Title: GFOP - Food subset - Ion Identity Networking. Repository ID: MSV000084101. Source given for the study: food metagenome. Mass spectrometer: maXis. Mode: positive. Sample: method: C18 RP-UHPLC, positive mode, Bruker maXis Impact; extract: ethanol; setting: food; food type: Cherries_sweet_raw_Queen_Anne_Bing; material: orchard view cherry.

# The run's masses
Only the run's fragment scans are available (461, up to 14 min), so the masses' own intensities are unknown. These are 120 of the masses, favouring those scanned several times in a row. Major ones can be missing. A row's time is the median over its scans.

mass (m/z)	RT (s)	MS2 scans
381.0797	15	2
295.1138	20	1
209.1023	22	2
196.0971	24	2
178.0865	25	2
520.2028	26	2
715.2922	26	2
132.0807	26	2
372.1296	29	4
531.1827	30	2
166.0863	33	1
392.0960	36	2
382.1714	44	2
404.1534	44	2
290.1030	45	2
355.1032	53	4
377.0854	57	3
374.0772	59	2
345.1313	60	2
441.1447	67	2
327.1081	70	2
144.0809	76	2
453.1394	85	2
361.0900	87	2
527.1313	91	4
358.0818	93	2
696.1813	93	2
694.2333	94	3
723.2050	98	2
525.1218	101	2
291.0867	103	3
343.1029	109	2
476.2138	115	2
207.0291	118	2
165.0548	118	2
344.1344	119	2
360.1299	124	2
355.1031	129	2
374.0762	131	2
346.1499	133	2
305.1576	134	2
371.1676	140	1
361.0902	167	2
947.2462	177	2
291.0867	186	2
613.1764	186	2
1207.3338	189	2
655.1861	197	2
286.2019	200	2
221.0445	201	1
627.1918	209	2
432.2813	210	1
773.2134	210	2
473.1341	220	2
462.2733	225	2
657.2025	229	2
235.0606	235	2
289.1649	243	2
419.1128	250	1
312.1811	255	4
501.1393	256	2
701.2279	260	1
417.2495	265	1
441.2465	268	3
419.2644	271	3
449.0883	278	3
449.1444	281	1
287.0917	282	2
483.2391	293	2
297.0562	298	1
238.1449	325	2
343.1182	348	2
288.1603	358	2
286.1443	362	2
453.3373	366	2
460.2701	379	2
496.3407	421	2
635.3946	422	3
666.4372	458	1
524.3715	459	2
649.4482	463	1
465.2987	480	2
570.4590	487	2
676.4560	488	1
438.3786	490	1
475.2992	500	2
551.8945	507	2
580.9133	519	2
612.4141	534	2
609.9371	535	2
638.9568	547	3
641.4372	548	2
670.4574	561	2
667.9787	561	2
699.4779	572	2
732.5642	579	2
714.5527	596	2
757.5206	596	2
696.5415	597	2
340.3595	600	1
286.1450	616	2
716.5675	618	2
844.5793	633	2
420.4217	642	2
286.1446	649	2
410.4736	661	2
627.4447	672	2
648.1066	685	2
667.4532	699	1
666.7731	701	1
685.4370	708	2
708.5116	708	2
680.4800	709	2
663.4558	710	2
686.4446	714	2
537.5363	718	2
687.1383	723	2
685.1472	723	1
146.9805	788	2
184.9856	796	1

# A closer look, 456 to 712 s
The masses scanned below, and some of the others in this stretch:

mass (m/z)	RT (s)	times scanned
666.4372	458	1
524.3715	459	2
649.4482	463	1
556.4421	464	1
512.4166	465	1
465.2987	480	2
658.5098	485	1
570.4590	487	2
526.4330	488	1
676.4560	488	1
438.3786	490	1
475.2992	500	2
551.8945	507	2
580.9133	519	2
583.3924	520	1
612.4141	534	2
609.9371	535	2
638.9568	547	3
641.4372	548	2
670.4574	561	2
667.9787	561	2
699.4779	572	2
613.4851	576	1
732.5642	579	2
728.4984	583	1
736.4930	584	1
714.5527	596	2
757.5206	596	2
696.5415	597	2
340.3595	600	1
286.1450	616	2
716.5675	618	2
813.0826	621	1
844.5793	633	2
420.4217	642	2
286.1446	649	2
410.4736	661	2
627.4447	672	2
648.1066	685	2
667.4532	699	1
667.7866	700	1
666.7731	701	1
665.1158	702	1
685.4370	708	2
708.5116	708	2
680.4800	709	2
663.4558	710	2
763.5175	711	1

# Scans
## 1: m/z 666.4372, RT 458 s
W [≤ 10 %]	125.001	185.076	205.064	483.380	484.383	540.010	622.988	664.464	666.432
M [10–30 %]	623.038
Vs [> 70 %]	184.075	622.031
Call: Best ion formula, uncertain: C33H65NO10P+. Some main peaks are unassigned, so the spectrum may be mixed.

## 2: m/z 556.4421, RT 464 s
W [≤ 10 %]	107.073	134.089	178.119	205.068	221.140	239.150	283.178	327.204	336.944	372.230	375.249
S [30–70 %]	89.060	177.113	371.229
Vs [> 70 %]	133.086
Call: [M+NH4]+ of C28H58O9; probably Octaethylene glycol monododecyl ether, CCCCCCCCCCCCOCCOCCOCCOCCOCCOCCOCCOCCO or a near isomer. Likely class: Organooxygen compounds.
Peak assignments: 89.060 = C4H9O2+; 133.086 = C6H13O3+; 177.113 = C8H17O4+; 371.229 = C16H35O9+ (loss of C12H27N)

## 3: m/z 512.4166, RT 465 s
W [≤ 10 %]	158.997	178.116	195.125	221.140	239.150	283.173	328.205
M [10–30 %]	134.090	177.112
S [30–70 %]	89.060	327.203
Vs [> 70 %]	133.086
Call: C26H58NO8+; most likely C26H54O8 as [M+NH4]+. No structure assigned. Likely class: Organooxygen compounds.
Peak assignments: 89.060 = C4H9O2+; 133.086 = C6H13O3+; 177.112 = C8H17O4+; 239.150 = C10H23O6+; 327.203 = C14H31O8+ (loss of C12H27N)
Possible structures for C26H54O8 [M+NH4]+ (probability): Dodecylheptaglycol, CCCCCCCCCCCCOCCOCCOCCOCCOCCOCCOCCO, p=0.38; CCCCCCCCCCC(C)OCCOCCOCCOCCOCCOCCOCCO (in silico), p=0.04; CCCCCCCC(CCCC)OCCOCCOCCOCCOCCOCCOCCO, p=0.04; other, p=0.54

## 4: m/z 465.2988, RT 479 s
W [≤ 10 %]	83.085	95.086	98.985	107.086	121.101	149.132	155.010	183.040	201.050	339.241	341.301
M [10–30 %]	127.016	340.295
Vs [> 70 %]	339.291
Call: Best ion formula, uncertain: C23H46O7P+. This ion alone may not settle the call.

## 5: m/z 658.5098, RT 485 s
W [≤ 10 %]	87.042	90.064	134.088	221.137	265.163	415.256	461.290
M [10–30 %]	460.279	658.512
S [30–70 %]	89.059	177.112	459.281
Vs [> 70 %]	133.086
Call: C33H72NO11+; most likely C33H68O11 as [M+NH4]+. No structure assigned. Likely class: Organooxygen compounds.
Peak assignments: 89.059 = C4H9O2+; 133.086 = C6H13O3+; 177.112 = C8H17O4+; 459.281 = C20H43O11+ (loss of C13H29N); 658.512 = C33H72NO11+ (precursor)
Possible structures for C33H68O11 [M+NH4]+ (probability): CCCCCCCCCCCC(C)OCCOCCOCCOCCOCCOCCOCCOCCOCCOCCO, p=0.13; C13-Alcohol-10-ethoxylate, CCCCCCCCCCCCCOCCOCCOCCOCCOCCOCCOCCOCCOCCOCCO, p=0.11; other, p=0.76

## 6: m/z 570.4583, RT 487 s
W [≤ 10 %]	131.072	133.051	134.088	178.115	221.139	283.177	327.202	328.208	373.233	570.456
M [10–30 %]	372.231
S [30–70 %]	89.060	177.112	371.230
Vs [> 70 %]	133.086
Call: C29H64NO9+; most likely C29H60O9 as [M+NH4]+. No structure assigned. Likely class: Organooxygen compounds.
Peak assignments: 89.060 = C4H9O2+; 133.086 = C6H13O3+; 177.112 = C8H17O4+; 221.139 = C10H21O5+; 327.202 = C14H31O8+; 570.456 = C29H64NO9+ (precursor)
Possible structures for C29H60O9 [M+NH4]+ (probability): CCCCCCCCCCCC(C)OCCOCCOCCOCCOCCOCCOCCOCCO, p=0.26; CCCCCCCCCCCCCOCCOCCOCCOCCOCCOCCOCCOCCO, p=0.14; CCCCCCCCCCC(CC)OCCOCCOCCOCCOCCOCCOCCOCCO (in silico), p=0.04; CCCCCCC(CCCCCC)OCCOCCOCCOCCOCCOCCOCCOCCO (in silico), p=0.03; other, p=0.53

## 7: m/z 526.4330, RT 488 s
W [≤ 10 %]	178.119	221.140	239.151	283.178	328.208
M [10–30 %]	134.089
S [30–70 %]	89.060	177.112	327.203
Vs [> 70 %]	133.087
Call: C27H60NO8+; most likely C27H56O8 as [M+NH4]+. No structure assigned. Likely class: Organooxygen compounds.
Peak assignments: 327.203 = C14H31O8+ (loss of C13H29N)
Possible structures for C27H56O8 [M+NH4]+ (probability): CCCCCCCCCCCCCOCCOCCOCCOCCOCCOCCOCCO, p=0.19; CCCCCCCCCCCC(C)OCCOCCOCCOCCOCCOCCOCCO (in silico), p=0.10; other, p=0.71

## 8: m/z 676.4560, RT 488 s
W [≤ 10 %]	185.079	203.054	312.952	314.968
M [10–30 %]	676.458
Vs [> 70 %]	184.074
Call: Best ion formula, uncertain: C35H67NO9P+. Likely class: Glycerophospholipids.
Peak assignments: 184.074 = C5H15NO4P+; 203.054 = C8H11O6+; 676.458 = C35H67NO9P+ (precursor)

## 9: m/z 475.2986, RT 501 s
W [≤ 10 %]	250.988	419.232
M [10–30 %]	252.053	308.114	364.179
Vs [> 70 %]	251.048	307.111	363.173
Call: C28H44O4P+; most likely C28H43O4P as [M+H]+. No structure assigned. Likely class: Organic phosphoric acids and derivatives.
Peak assignments: 307.111 = C16H20O4P+ (loss of C12H24); 363.173 = C20H28O4P+ (loss of C8H16); 364.179 = C20H29O4P+•

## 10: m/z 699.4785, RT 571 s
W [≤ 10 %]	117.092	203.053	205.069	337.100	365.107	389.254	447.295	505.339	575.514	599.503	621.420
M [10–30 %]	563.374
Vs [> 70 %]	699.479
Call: Best ion formula, uncertain: C39H70O8P+. What was isolated is the M+2 isotope of that ion.

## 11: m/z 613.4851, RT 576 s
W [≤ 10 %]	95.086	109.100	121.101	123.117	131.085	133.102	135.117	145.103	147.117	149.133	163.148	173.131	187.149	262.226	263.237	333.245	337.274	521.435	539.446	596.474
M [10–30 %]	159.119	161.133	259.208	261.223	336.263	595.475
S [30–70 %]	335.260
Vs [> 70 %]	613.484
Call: Ion formula C39H65O5+; adduct and structure open. Likely class: Glycerolipids.
Peak assignments: 95.086 = C7H11+; 109.100 = C8H13+; 121.101 = C9H13+; 123.117 = C9H15+; 131.085 = C10H11+; 133.102 = C10H13+; 135.117 = C10H15+; 147.117 = C11H15+; 149.133 = C11H17+; 161.133 = C12H17+; 163.148 = C12H19+; 187.149 = C14H19+; 263.237 = C18H31O+; 337.274 = C21H37O3+; 521.435 = C36H57O2+ (loss of C3H8O3); 539.446 = C36H59O3+ (loss of C3H6O2); 595.475 = C39H63O4+ (loss of H2O); 613.484 = C39H65O5+ (precursor)

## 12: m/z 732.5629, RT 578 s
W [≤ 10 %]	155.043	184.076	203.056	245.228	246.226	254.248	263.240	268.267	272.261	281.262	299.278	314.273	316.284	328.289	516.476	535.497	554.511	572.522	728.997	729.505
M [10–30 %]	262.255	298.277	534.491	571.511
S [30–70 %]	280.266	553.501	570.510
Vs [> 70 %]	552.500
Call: Probably HexCer 34:1;O4, C40H77NO10, as [M+H]+. This scan alone may not settle the call.
Peak assignments: 184.076 = C12H10NO+; 552.500 = C34H66NO4+ (loss of C6H12O6); 570.510 = C34H68NO5+ (loss of C6H10O5)

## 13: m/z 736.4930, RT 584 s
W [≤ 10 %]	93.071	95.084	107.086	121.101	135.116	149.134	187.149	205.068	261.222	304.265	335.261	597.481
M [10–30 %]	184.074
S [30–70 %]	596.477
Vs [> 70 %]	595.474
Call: Ion formula C41H71NO8P+; adduct and structure open. Likely class: Glycerophospholipids.
Peak assignments: 93.071 = C7H9+; 121.101 = C9H13+; 184.074 = C5H15NO4P+; 261.222 = C18H29O+; 304.265 = C20H34NO+; 595.474 = C39H63O4+ (loss of C2H8NO4P)

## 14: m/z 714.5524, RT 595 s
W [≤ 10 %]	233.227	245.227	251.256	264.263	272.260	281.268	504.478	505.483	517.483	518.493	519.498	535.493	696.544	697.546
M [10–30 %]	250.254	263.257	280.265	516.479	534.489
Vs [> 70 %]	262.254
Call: A weak lead: HexCer 34:2;O3, C40H75NO9, [M+H]+.
Peak assignments: 233.227 = C17H29+; 250.254 = C17H32N+; 262.254 = C18H32N+; 504.478 = C33H62NO2+; 516.479 = C34H62NO2+ (loss of C6H14O7); 518.493 = C34H64NO2+ (loss of C6H12O7); 534.489 = C34H64NO3+ (loss of C6H12O6); 696.544 = C40H74NO8+ (loss of H2O)

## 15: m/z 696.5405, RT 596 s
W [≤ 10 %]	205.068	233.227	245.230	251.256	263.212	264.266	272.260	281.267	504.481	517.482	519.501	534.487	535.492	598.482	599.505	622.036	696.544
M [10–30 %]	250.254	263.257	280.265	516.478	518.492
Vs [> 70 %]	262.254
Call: Elutes with scan 14, and together they fit one molecule, C40H75NO9, as [M+H]+ there and [M+H-H2O]+ here. So this ion is probably C40H74NO8+.
Peak assignments: 262.254 = C18H32N+; 280.265 = C18H34NO+; 516.478 = C34H62NO2+ (loss of C6H12O6); 518.492 = C34H64NO2+ (loss of C6H10O6); 534.487 = C34H64NO3+ (loss of C6H10O5); 696.544 = C40H74NO8+ (precursor)

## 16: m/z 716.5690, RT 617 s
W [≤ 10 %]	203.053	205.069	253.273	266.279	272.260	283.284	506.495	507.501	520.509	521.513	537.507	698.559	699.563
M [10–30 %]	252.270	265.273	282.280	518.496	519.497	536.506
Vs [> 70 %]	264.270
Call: C40H78NO9+; most likely C40H77NO9 as [M+H]+. No structure assigned. Likely class: Sphingolipids.
Peak assignments: 252.270 = C17H34N+; 264.270 = C18H34N+; 282.280 = C18H36NO+; 506.495 = C33H64NO2+; 518.496 = C34H64NO2+ (loss of C6H14O7); 520.509 = C34H66NO2+ (loss of C6H12O7); 536.506 = C34H66NO3+ (loss of C6H12O6); 698.559 = C40H76NO8+ (loss of H2O)

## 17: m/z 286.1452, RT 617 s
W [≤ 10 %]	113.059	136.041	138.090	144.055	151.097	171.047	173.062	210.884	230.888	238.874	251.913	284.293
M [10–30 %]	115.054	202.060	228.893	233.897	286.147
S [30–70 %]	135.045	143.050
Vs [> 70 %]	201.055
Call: Ranked ion formulas (unconfirmed): C17H20NO3+, score 0.52. If right, neutral C17H19NO3, [M+H]+. Assuming C17H20NO3+: assigned ions: 201.055 C12H9O3+, 143.050 C10H7O+, 135.045 C8H7O2+, 115.054 C9H7+, 113.059 C6H9O2+. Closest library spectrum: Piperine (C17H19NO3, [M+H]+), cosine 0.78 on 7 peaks; too weak to name it.

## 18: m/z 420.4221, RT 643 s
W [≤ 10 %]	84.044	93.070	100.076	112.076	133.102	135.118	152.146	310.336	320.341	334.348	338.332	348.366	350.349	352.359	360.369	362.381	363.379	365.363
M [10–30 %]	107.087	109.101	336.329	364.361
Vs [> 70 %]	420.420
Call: Precursor loses C5H8 to 352.359. Fragments with one fitting formula: 135.118 C10H15+, 133.102 C10H13+, 112.076 C6H10NO+, 109.101 C8H13+, 93.070 C7H9+, 84.044 C4H6NO+. Possible markers: 84.044 (glutamate or glutamine fragment). No confident formula. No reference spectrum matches.

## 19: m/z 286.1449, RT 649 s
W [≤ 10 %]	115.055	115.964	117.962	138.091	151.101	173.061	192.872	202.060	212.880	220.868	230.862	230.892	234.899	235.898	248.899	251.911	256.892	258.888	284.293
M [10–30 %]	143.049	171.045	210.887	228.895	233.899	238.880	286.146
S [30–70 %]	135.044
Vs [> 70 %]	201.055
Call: Ion formula C17H20NO3+; adduct and structure open. Likely class: Benzodioxoles.
Peak assignments: 115.055 = C9H7+ (loss of C8H13NO3); 135.044 = C8H7O2+ (loss of C9H13NO); 138.091 = C8H12NO+ (loss of C9H8O2); 143.049 = C10H7O+ (loss of C7H13NO2); 173.061 = C11H9O2+ (loss of C6H11NO); 201.055 = C12H9O3+ (loss of C5H11N); 286.146 = C17H20NO3+ (precursor)

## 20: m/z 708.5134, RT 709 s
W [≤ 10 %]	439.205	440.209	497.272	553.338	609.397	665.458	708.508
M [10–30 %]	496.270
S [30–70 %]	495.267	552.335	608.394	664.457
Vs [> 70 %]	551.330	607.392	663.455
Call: Precursor loses C2H7N to 663.455. Ranked ion formulas (unconfirmed): C44H71NO4P+, score 0.08. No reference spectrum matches.

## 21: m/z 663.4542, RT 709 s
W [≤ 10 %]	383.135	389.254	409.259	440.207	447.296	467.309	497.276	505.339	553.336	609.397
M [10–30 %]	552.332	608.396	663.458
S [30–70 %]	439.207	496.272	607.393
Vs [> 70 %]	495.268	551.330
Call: Neutral formula C42H63O4P ([M+H]+); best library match Tris(2,4-di-tert-butylphenyl)phosphate, SMILES CC(C)(C)c1ccc(OP(=O)(Oc2ccc(C(C)(C)C)cc2C(C)(C)C)Oc2ccc(C(C)(C)C)cc2C(C)(C)C)c(C(C)(C)C)c1. Compound class: Organic acids and derivatives / Organic phosphoric acids and derivatives.
Peak assignments: 495.268 = C30H40O4P+ (loss of C12H24); 551.330 = C34H48O4P+ (loss of C8H16); 607.393 = C38H56O4P+ (loss of C4H8); 663.458 = C42H64O4P+ (precursor)

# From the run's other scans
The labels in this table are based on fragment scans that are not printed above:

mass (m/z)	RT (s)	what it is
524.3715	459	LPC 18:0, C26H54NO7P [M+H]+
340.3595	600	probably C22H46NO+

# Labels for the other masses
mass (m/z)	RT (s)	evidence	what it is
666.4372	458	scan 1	tentatively C33H65NO10P+ (the spectrum may be mixed)
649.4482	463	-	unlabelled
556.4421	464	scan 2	likely Octaethylene glycol monododecyl ether or an isomer, C28H58O9 [M+NH4]+, usually a lab contaminant
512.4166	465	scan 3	probably C26H54O8 [M+NH4]+
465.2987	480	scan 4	tentatively C23H46O7P+
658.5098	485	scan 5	probably C33H68O11 [M+NH4]+
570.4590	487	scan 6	probably C29H60O9 [M+NH4]+
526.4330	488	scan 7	probably C27H56O8 [M+NH4]+
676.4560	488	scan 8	tentatively C35H67NO9P+
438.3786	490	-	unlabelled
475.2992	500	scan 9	probably C28H43O4P [M+H]+
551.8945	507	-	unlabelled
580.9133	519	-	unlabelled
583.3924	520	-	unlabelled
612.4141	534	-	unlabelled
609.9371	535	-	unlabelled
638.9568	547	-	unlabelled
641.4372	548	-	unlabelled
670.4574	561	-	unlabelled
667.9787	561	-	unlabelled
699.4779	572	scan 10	perhaps an isotope peak of C39H70O8P+
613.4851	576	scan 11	C39H65O5+
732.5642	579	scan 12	likely HexCer 34:1;O4, C40H77NO10 [M+H]+
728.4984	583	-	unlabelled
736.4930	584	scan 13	C41H71NO8P+
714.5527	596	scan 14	tentatively HexCer 34:2;O3, C40H75NO9 [M+H]+
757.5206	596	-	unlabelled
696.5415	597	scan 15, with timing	probably [M+H-H2O]+ of the molecule that gives 714.5527 (tentatively HexCer 34:2;O3)
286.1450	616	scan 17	unlabelled
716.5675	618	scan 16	probably C40H77NO9 [M+H]+
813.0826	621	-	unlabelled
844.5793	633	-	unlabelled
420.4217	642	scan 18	unlabelled
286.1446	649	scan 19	C17H20NO3+
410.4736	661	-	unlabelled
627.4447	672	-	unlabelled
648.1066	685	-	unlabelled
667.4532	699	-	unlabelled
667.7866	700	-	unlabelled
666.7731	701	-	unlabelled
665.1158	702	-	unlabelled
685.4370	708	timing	probably [M+Na]+ of the molecule that gives 663.4558 (putatively Tris(2,4-di-tert-butylphenyl)phosphate), usually a lab contaminant
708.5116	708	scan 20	unlabelled
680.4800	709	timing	probably [M+NH4]+ of the molecule that gives 663.4558 (putatively Tris(2,4-di-tert-butylphenyl)phosphate), usually a lab contaminant
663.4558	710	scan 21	putatively Tris(2,4-di-tert-butylphenyl)phosphate, C42H63O4P [M+H]+, usually a lab contaminant
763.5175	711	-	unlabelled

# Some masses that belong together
- At 596 s, 2 masses probably come from one molecule, tentatively HexCer 34:2;O3 (C40H75NO9): 714.5527 [M+H]+ and 696.5415 [M+H-H2O]+.
- At 710 s, 3 masses probably come from one molecule, putatively Tris(2,4-di-tert-butylphenyl)phosphate (C42H63O4P), usually a lab contaminant: 663.4558 [M+H]+, 685.4370 [M+Na]+ and 680.4800 [M+NH4]+.